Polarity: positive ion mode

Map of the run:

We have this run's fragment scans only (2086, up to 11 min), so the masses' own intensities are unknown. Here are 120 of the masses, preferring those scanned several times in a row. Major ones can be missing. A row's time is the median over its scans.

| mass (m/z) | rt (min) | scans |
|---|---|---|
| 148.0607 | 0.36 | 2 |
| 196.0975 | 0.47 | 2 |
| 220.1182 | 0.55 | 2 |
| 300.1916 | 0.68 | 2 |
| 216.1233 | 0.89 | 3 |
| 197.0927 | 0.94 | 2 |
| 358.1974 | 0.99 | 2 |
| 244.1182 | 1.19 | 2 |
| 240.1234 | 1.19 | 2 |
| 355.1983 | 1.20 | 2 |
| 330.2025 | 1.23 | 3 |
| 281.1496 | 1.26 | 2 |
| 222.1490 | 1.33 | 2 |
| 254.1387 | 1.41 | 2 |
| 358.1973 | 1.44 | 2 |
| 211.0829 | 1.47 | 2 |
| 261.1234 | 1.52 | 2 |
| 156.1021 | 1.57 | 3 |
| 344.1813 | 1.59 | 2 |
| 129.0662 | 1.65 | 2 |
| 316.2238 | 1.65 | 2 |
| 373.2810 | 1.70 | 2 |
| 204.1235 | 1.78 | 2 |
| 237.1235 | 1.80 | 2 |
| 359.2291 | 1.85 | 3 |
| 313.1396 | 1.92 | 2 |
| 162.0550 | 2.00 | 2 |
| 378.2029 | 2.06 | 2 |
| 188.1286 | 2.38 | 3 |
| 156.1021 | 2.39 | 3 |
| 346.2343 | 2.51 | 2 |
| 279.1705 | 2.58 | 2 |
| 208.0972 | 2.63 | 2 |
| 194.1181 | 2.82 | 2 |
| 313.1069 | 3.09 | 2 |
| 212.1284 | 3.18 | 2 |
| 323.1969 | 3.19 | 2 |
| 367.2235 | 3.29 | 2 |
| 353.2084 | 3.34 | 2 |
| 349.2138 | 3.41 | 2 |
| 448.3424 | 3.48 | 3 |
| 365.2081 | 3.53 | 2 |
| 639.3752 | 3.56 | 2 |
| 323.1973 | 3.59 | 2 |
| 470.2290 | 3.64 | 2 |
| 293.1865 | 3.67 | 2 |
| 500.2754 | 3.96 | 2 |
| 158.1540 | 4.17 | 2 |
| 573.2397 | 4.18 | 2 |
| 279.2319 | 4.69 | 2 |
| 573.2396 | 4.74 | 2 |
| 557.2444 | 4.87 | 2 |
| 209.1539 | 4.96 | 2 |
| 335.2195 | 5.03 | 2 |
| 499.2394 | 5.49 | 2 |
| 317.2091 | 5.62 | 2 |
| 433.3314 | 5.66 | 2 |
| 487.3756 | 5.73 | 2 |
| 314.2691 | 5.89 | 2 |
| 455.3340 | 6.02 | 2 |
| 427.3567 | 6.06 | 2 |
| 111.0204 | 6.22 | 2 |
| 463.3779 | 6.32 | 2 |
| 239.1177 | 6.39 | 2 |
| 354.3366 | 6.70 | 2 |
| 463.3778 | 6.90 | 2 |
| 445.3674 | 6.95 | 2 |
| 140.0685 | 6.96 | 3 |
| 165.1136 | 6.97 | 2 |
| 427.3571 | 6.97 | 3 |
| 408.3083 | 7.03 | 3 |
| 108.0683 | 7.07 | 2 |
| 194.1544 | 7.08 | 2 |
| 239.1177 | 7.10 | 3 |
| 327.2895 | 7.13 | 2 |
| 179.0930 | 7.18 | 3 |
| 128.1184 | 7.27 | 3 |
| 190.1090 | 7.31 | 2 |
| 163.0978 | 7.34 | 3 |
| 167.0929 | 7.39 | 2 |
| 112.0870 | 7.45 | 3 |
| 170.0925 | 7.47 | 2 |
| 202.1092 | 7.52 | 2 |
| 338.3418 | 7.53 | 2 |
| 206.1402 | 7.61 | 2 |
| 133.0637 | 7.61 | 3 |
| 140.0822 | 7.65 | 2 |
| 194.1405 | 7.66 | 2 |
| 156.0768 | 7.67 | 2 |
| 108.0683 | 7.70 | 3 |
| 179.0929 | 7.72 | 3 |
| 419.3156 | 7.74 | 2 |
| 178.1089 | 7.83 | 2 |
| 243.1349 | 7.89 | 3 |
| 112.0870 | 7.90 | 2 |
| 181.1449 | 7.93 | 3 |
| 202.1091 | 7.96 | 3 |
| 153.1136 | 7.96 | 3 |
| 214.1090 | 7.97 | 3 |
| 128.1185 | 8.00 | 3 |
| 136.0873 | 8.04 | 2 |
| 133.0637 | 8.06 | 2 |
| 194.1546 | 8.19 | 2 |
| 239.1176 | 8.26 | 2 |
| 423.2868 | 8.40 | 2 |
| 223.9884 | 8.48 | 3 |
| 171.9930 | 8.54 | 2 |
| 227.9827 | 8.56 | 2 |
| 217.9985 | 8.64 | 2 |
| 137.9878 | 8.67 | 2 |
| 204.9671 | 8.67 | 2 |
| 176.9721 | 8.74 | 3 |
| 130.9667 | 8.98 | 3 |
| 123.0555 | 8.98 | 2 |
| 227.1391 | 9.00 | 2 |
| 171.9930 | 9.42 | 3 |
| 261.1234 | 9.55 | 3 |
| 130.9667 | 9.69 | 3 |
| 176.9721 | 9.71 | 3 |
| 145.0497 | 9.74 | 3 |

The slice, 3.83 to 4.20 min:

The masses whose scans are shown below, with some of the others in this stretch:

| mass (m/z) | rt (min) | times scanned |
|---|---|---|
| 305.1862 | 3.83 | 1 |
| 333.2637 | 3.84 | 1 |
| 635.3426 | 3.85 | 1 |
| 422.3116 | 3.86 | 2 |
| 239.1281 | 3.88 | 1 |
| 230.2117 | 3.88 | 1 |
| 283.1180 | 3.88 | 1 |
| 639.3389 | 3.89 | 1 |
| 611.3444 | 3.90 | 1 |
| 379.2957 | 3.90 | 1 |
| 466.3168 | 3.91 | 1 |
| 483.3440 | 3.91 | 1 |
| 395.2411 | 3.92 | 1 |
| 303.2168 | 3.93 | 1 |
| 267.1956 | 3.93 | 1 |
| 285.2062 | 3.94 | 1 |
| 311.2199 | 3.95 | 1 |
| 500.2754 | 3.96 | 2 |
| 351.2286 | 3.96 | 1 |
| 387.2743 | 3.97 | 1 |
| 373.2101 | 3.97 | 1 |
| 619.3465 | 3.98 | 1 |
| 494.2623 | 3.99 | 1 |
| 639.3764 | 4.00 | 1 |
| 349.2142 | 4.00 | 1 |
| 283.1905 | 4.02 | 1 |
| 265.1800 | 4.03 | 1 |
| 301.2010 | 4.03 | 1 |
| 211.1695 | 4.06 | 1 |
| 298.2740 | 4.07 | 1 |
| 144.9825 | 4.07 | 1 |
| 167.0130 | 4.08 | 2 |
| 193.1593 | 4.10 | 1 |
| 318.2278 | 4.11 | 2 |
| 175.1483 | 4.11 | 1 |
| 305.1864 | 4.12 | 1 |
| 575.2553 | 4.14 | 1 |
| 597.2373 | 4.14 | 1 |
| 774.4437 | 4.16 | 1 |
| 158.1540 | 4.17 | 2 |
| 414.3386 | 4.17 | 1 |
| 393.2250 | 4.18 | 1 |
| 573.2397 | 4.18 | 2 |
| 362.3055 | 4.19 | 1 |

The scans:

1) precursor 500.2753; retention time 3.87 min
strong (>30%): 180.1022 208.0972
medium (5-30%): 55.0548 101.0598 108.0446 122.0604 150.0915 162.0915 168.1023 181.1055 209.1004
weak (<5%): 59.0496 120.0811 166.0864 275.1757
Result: Fragments with one fitting formula: 168.1023 C9H14NO2+, 150.0915 C9H12NO+, 122.0604 C7H8NO+, 108.0446 C6H6NO+, 101.0598 C5H9O2+, 55.0548 C4H7+. Ranked ion formulas (unconfirmed): C27H38N3O6+, score 0.27. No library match.

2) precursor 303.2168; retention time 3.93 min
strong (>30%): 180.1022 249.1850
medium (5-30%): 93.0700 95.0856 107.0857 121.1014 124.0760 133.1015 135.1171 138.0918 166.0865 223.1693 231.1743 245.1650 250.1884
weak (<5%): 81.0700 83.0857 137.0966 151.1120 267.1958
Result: Likely formula C16H30O5 ([M+H]+, ion C16H31O5+). Some main peaks are unassigned, so the spectrum may be mixed.

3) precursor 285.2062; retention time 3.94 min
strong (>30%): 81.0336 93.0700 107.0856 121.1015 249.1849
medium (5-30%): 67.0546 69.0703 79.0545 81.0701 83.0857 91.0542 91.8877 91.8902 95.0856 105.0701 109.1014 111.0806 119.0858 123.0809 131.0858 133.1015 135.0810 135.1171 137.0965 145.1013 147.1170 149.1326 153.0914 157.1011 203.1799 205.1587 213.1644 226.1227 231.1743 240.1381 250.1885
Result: Comes out with scan 2, and the two masses fit one molecule, C16H30O5, as [M+H]+ there and [M+H-H2O]+ here. So this ion is probably C16H29O4+.
Annotated peaks:
67.0546: C5H7+
69.0703: C5H9+
79.0545: C6H7+
81.0336: C5H5O+
81.0701: C6H9+
83.0857: C6H11+
91.0542: C7H7+
93.0700: C7H9+ (loss of C9H20O4)
95.0856: C7H11+ (loss of C9H18O4)
105.0701: C8H9+
107.0856: C8H11+ (loss of C8H18O4)
109.1014: C8H13+ (loss of C8H16O4)
111.0806: C7H11O+ (loss of C9H18O3)
119.0858: C9H11+
121.1015: C9H13+ (loss of C7H16O4)
123.0809: C8H11O+ (loss of C8H18O3)
131.0858: C10H11+
133.1015: C10H13+
135.0810: C9H11O+
135.1171: C10H15+ (loss of C6H14O4)
137.0965: C9H13O+ (loss of C7H16O3)
145.1013: C11H13+
147.1170: C11H15+
149.1326: C11H17+ (loss of C5H12O4)
153.0914: C9H13O2+ (loss of C7H16O2)
203.1799: C15H23+
205.1587: C14H21O+
213.1644: C16H21+
231.1743: C16H23O+ (loss of 3 H2O)
249.1849: C16H25O2+ (loss of 2 H2O)

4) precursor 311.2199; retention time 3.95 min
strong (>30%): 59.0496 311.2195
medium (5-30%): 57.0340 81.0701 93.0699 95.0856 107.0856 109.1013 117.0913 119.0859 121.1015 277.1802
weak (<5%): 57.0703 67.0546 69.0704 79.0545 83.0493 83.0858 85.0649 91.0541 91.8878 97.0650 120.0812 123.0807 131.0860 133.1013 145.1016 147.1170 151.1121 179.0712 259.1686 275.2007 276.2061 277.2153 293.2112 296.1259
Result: Likely formula C16H32O4 ([M+Na]+, ion C16H32NaO4+). Another ion of the same compound would help confirm this. Confidence 0.81.
Annotated peaks:
57.0340: C3H5O+
57.0703: C4H9+
59.0496: C3H7O+
67.0546: C5H7+
69.0704: C5H9+
79.0545: C6H7+
81.0701: C6H9+
83.0493: C5H7O+
83.0858: C6H11+
85.0649: C5H9O+
91.0541: C7H7+
93.0699: C7H9+
95.0856: C7H11+
97.0650: C6H9O+
107.0856: C8H11+
109.1013: C8H13+
117.0913: C6H13O2+ (loss of C10H19NaO2)
119.0859: C9H11+
121.1015: C9H13+
123.0807: C8H11O+
131.0860: C10H11+
133.1013: C10H13+
145.1016: C11H13+
147.1170: C11H15+
151.1121: C10H15O+
311.2195: C16H32NaO4+ precursor

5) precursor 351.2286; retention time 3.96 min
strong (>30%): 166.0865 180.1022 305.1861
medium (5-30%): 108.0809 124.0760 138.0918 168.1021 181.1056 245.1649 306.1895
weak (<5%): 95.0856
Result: Losses from the precursor: C2H6O to 305.1861. Fragments with one fitting formula: 138.0918 C8H12NO+, 124.0760 C7H10NO+, 108.0809 C7H10N+. Ranked ion formulas (unconfirmed): C19H31N2O4+, score 0.21. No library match.

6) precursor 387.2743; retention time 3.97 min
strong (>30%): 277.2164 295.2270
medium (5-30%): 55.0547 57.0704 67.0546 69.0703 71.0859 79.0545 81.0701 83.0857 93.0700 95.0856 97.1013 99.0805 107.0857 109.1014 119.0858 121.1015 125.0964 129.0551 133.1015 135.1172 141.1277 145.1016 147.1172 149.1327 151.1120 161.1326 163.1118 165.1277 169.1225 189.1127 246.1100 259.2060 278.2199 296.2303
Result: Likely formula C21H38O6 ([M+H]+, ion C21H39O6+). Confidence 0.94.
Annotated peaks:
55.0547: C4H7+
57.0704: C4H9+
67.0546: C5H7+
69.0703: C5H9+
71.0859: C5H11+
79.0545: C6H7+
81.0701: C6H9+
83.0857: C6H11+
93.0700: C7H9+
95.0856: C7H11+
97.1013: C7H13+
99.0805: C6H11O+
107.0857: C8H11+
109.1014: C8H13+
119.0858: C9H11+
121.1015: C9H13+
125.0964: C8H13O+
129.0551: C6H9O3+
133.1015: C10H13+
135.1172: C10H15+
141.1277: C9H17O+
145.1016: C11H13+
147.1172: C11H15+
149.1327: C11H17+
151.1120: C10H15O+
161.1326: C12H17+
163.1118: C11H15O+
165.1277: C11H17O+
169.1225: C10H17O2+
189.1127: C9H17O4+ (loss of C12H22O2)
259.2060: C18H27O+
277.2164: C18H29O2+
295.2270: C18H31O3+ (loss of C3H8O3)

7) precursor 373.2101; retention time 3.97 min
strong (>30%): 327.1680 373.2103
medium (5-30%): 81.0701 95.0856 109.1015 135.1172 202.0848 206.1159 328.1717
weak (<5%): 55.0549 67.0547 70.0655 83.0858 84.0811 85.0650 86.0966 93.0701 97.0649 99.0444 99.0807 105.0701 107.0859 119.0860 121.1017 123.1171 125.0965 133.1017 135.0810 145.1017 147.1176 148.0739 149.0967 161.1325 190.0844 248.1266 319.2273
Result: Ion formula probably C19H30N2NaO4+. Confidence 0.57.
Annotated peaks:
55.0549: C4H7+
67.0547: C5H7+
70.0655: C4H8N+
81.0701: C6H9+
83.0858: C6H11+
84.0811: C5H10N+
85.0650: C5H9O+
86.0966: C5H12N+
93.0701: C7H9+
95.0856: C7H11+
97.0649: C6H9O+
99.0444: C5H7O2+
99.0807: C6H11O+
105.0701: C8H9+
107.0859: C8H11+
109.1015: C8H13+
119.0860: C9H11+
121.1017: C9H13+
123.1171: C9H15+
125.0965: C8H13O+
133.1017: C10H13+
135.0810: C9H11O+
135.1172: C10H15+
145.1017: C11H13+
147.1176: C11H15+
148.0739: C7H11NNaO+
149.0967: C10H13O+
161.1325: C12H17+
190.0844: C9H13NNaO2+ (loss of C10H17NO2)
202.0848: C10H13NNaO2+ (loss of C9H17NO2)
206.1159: C10H17NNaO2+ (loss of C9H13NO2)
248.1266: C12H19NNaO3+ (loss of C7H11NO)
327.1680: C17H24N2NaO3+ (loss of C2H6O)
373.2103: C19H30N2NaO4+ precursor

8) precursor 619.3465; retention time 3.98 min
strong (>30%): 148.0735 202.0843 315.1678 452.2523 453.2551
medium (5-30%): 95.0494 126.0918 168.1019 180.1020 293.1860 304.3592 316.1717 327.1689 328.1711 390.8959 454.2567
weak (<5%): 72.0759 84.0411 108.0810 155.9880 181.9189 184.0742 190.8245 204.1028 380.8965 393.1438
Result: Tentatively Stercobilinogen, CCC1C(=O)NC(Cc2[nH]c(Cc3[nH]c(CC4NC(=O)C(C)C4CC)c(C)c3CCC(=O)O)c(CCC(=O)O)c2C)C1C (C33H48N4O6, [M+Na]+). Confidence 0.69.
Annotated peaks:
95.0494: C6H7O+
108.0810: C7H10N+
126.0918: C7H12NO+
148.0735: C7H11NNaO+
168.1019: C9H14NO2+
180.1020: C10H14NO2+
202.0843: C10H13NNaO2+
204.1028: C12H14NO2+
293.1860: C16H25N2O3+
327.1689: C17H24N2NaO3+
393.1438: C20H22N2NaO5+
452.2523: C24H35N3NaO4+ (loss of C9H13NO2)
Ranked candidates for C33H48N4O6 [M+Na]+:
Stercobilinogen, CCC1C(=O)NC(Cc2[nH]c(Cc3[nH]c(CC4NC(=O)C(C)C4CC)c(C)c3CCC(=O)O)c(CCC(=O)O)c2C)C1C (0.69)
something else (0.31)

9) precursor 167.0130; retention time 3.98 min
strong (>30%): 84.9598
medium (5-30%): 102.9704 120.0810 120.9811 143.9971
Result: Probably not a sample metabolite as such: calcium adduct ion, CaC5H7N2O2+. Confidence 0.86.

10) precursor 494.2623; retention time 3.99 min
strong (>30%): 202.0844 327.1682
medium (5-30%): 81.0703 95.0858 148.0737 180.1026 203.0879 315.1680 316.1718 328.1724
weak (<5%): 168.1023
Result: Fragments with one fitting formula: 95.0858 C7H11+, 81.0703 C6H9+. Formula: undetermined. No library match.

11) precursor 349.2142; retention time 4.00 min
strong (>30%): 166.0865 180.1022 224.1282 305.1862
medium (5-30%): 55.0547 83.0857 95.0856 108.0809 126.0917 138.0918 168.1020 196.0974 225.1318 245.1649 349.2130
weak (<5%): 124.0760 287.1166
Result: Fragments with one fitting formula: 138.0918 C8H12NO+, 126.0917 C7H12NO+, 108.0809 C7H10N+, 95.0856 C7H11+, 83.0857 C6H11+, 55.0547 C4H7+. Formula: undetermined. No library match.

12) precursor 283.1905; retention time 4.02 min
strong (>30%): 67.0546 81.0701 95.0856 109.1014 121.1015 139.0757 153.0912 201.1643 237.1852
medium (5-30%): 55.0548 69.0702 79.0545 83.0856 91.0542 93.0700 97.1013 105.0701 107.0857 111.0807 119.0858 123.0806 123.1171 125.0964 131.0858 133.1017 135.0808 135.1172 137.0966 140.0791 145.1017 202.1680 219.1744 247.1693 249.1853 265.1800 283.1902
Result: Ion formula C16H27O4+; adduct and structure open. Confidence 0.99.
Annotated peaks:
55.0548: C4H7+
67.0546: C5H7+
69.0702: C5H9+
79.0545: C6H7+
81.0701: C6H9+
83.0856: C6H11+
91.0542: C7H7+ (loss of C9H20O4)
93.0700: C7H9+ (loss of C9H18O4)
95.0856: C7H11+ (loss of C9H16O4)
97.1013: C7H13+ (loss of C9H14O4)
105.0701: C8H9+ (loss of C8H18O4)
107.0857: C8H11+ (loss of C8H16O4)
109.1014: C8H13+ (loss of C8H14O4)
111.0807: C7H11O+ (loss of C9H16O3)
119.0858: C9H11+ (loss of C7H16O4)
121.1015: C9H13+ (loss of C7H14O4)
123.0806: C8H11O+ (loss of C8H16O3)
123.1171: C9H15+ (loss of C7H12O4)
125.0964: C8H13O+ (loss of C8H14O3)
131.0858: C10H11+
133.1017: C10H13+ (loss of C6H14O4)
135.0808: C9H11O+ (loss of C7H16O3)
135.1172: C10H15+ (loss of C6H12O4)
137.0966: C9H13O+ (loss of C7H14O3)
139.0757: C8H11O2+ (loss of C8H16O2)
145.1017: C11H13+
153.0912: C9H13O2+ (loss of C7H14O2)
201.1643: C15H21+
219.1744: C15H23O+ (loss of CH2O2 + H2O)
237.1852: C15H25O2+ (loss of CH2O2)
247.1693: C16H23O2+ (loss of 2 H2O)
265.1800: C16H25O3+ (loss of H2O)
283.1902: C16H27O4+ precursor

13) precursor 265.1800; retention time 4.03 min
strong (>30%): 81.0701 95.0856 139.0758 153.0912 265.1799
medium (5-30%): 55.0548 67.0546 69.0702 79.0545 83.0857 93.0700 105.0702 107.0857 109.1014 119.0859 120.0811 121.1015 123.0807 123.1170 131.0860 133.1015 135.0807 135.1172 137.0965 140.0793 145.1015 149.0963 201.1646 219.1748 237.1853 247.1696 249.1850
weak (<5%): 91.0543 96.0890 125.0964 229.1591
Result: Ion formula C16H25O3+; adduct and structure open. Possibly formed in the source. Confidence 1.00.
Annotated peaks:
55.0548: C4H7+
67.0546: C5H7+ (loss of C11H18O3)
69.0702: C5H9+ (loss of C11H16O3)
79.0545: C6H7+ (loss of C10H18O3)
81.0701: C6H9+ (loss of C10H16O3)
83.0857: C6H11+ (loss of C10H14O3)
91.0543: C7H7+ (loss of C9H18O3)
93.0700: C7H9+ (loss of C9H16O3)
95.0856: C7H11+ (loss of C9H14O3)
105.0702: C8H9+ (loss of C8H16O3)
107.0857: C8H11+ (loss of C8H14O3)
109.1014: C8H13+ (loss of C8H12O3)
119.0859: C9H11+ (loss of C7H14O3)
121.1015: C9H13+ (loss of C7H12O3)
123.0807: C8H11O+ (loss of C8H14O2)
123.1170: C9H15+ (loss of C7H10O3)
125.0964: C8H13O+ (loss of C8H12O2)
131.0860: C10H11+ (loss of C6H14O3)
133.1015: C10H13+ (loss of C6H12O3)
135.0807: C9H11O+ (loss of C7H14O2)
135.1172: C10H15+ (loss of C6H10O3)
137.0965: C9H13O+ (loss of C7H12O2)
139.0758: C8H11O2+ (loss of C8H14O)
145.1015: C11H13+ (loss of C5H12O3)
149.0963: C10H13O+ (loss of C6H12O2)
153.0912: C9H13O2+ (loss of C7H12O)
201.1646: C15H21+ (loss of CH2O2 + H2O)
219.1748: C15H23O+ (loss of CH2O2)
229.1591: C16H21O+ (loss of 2 H2O)
237.1853: C15H25O2+ (loss of CO)
247.1696: C16H23O2+ (loss of H2O)
265.1799: C16H25O3+ precursor

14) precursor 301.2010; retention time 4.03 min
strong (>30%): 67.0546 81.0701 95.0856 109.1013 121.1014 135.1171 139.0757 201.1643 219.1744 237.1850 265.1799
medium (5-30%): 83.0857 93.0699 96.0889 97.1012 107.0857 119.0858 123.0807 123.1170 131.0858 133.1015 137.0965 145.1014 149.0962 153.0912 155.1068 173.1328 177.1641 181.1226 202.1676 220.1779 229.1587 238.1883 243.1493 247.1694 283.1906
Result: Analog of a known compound (O=C(O)CCCCCCCCCCC(=O)CCCCC(=O)O); mass difference -14.0157, -CH2. (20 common, 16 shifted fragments) So [M+H]+ of C16H28O5. Reads as one CH2 fewer (demethylated form or lower homolog). The link is tentative.
Annotated peaks:
67.0546: C5H7+
81.0701: C6H9+
83.0857: C6H11+
93.0699: C7H9+
95.0856: C7H11+
97.1012: C7H13+
107.0857: C8H11+ (loss of C8H18O5)
109.1013: C8H13+ (loss of C8H16O5)
119.0858: C9H11+
121.1014: C9H13+ (loss of C7H16O5)
123.0807: C8H11O+ (loss of C8H18O4)
123.1170: C9H15+ (loss of C7H14O5)
131.0858: C10H11+
133.1015: C10H13+
135.1171: C10H15+ (loss of C6H14O5)
137.0965: C9H13O+ (loss of C7H16O4)
145.1014: C11H13+
149.0962: C10H13O+
155.1068: C9H15O2+ (loss of C7H14O3)
173.1328: C13H17+
181.1226: C11H17O2+ (loss of C5H12O3)
201.1643: C15H21+
219.1744: C15H23O+
229.1587: C16H21O+
237.1850: C15H25O2+ (loss of CH2O2 + H2O)
247.1694: C16H23O2+ (loss of 3 H2O)
265.1799: C16H25O3+ (loss of 2 H2O)
283.1906: C16H27O4+ (loss of H2O)

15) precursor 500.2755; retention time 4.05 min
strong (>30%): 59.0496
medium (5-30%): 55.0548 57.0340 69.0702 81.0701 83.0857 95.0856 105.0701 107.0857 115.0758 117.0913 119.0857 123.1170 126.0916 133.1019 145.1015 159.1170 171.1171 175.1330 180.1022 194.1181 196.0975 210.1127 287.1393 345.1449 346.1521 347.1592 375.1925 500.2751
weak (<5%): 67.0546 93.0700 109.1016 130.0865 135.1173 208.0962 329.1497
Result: Fragments with one fitting formula: 171.1171 C13H15+, 159.1170 C12H15+, 145.1015 C11H13+, 133.1019 C10H13+, 126.0916 C7H12NO+, 123.1170 C9H15+, 119.0857 C9H11+, 117.0913 C6H13O2+, 115.0758 C6H11O2+, 107.0857 C8H11+, 105.0701 C8H9+, 95.0856 C7H11+, 83.0857 C6H11+, 81.0701 C6H9+, 69.0702 C5H9+, 59.0496 C3H7O+, 57.0340 C3H5O+, 55.0548 C4H7+. Ranked ion formulas (unconfirmed): C27H38N3O6+, score 0.44. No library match.

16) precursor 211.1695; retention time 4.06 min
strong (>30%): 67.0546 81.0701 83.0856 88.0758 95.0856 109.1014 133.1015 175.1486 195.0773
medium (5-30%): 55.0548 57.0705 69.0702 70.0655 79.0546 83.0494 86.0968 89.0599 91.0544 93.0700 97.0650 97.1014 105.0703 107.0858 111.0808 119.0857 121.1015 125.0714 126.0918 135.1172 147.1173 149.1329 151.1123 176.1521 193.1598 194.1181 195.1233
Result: Losses from the precursor: H2O to 193.1598, 2 H2O to 175.1486. Fragments with one fitting formula: 151.1123 C10H15O+, 149.1329 C11H17+, 135.1172 C10H15+, 121.1015 C9H13+, 111.0808 C7H11O+, 109.1014 C8H13+, 107.0858 C8H11+, 97.1014 C7H13+, 97.0650 C6H9O+, 95.0856 C7H11+, 93.0700 C7H9+, 89.0599 C4H9O2+, 83.0856 C6H11+, 83.0494 C5H7O+, 81.0701 C6H9+, 79.0546 C6H7+, 69.0702 C5H9+, 67.0546 C5H7+, 57.0705 C4H9+, 55.0548 C4H7+. Formula: undetermined. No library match.

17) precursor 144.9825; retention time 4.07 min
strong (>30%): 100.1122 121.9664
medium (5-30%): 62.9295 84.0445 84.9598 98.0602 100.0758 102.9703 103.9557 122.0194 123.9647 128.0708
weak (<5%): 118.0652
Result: Reads as inorganic or metal-containing ion. This scan alone may not settle the call. Confidence 0.78.

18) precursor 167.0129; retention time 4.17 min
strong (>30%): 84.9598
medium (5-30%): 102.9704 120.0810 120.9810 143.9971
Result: Probably not a sample metabolite as such: calcium adduct ion, CaC5H7N2O2+. Confidence 0.86.

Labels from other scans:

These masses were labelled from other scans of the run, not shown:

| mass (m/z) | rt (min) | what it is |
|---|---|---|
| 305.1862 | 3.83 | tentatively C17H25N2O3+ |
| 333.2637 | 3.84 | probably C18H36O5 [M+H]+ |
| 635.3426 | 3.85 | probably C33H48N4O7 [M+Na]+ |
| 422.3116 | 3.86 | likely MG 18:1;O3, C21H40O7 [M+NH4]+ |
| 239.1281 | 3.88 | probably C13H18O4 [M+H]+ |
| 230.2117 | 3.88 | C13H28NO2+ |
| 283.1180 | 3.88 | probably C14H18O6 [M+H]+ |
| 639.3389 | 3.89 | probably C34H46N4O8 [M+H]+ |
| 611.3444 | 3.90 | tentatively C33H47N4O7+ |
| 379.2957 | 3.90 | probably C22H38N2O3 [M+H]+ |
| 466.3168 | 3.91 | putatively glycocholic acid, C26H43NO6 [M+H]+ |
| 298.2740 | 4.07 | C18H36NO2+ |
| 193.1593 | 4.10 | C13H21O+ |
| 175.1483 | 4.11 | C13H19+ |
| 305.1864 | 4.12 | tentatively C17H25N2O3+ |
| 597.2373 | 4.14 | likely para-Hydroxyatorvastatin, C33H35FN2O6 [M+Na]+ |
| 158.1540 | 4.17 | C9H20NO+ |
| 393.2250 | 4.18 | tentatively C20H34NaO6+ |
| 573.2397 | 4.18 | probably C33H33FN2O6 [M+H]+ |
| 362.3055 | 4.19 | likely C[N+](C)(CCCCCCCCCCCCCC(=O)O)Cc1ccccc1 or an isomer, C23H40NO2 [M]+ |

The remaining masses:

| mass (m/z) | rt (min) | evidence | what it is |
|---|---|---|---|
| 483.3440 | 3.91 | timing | probably [M+NH4]+ of the molecule that gives 466.3168 (putatively glycocholic acid) |
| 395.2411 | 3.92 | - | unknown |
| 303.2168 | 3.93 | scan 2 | probably C16H30O5 [M+H]+ (the spectrum may be mixed) |
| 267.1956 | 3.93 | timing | probably [M+H-2H2O]+ of the molecule that gives 303.2168 (C16H30O5) |
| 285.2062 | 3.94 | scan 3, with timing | probably [M+H-H2O]+ of the molecule that gives 303.2168 (C16H30O5) |
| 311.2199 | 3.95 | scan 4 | probably C16H32O4 [M+Na]+ |
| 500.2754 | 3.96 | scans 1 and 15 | unknown |
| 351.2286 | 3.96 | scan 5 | unknown |
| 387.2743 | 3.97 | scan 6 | probably C21H38O6 [M+H]+ |
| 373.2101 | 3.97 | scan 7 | tentatively C19H30N2NaO4+ |
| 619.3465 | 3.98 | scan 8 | tentatively Stercobilinogen, C33H48N4O6 [M+Na]+ |
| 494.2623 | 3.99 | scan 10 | unknown |
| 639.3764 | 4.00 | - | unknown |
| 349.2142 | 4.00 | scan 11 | unknown |
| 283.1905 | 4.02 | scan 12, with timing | probably [M+H-H2O]+ of the molecule that gives 301.2010 (C16H28O5) |
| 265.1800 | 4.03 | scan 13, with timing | probably [M+H-2H2O]+ of the molecule that gives 301.2010 (C16H28O5) |
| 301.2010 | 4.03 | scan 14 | probably C16H28O5 [M+H]+ |
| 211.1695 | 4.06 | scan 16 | unknown |
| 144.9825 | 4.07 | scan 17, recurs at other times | probably an inorganic or metal-containing ion (perhaps background, or a peak's tail) |
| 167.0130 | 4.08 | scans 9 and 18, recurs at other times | probably a calcium adduct ion (perhaps background, or a peak's tail) |
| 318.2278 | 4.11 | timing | probably [M+NH4]+ of the molecule that gives 301.2010 (C16H28O5) |
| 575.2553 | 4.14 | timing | probably [M+H]+ of the molecule that gives 597.2373 (likely para-Hydroxyatorvastatin) |
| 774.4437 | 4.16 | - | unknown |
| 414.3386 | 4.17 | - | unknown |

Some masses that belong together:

- At 3.91 min, 2 masses probably come from one molecule, putatively glycocholic acid (C26H43NO6): 466.3168 [M+H]+ and 483.3440 [M+NH4]+.
- At 3.93 min, 3 masses probably come from one molecule, C16H30O5: 303.2168 [M+H]+, 285.2062 [M+H-H2O]+ and 267.1956 [M+H-2H2O]+.
- At 4.03 min, 4 masses probably come from one molecule, C16H28O5: 301.2010 [M+H]+, 318.2278 [M+NH4]+, 283.1905 [M+H-H2O]+ and 265.1800 [M+H-2H2O]+.
- At 4.14 min, 2 masses probably come from one molecule, likely para-Hydroxyatorvastatin (C33H35FN2O6): 597.2373 [M+Na]+ and 575.2553 [M+H]+.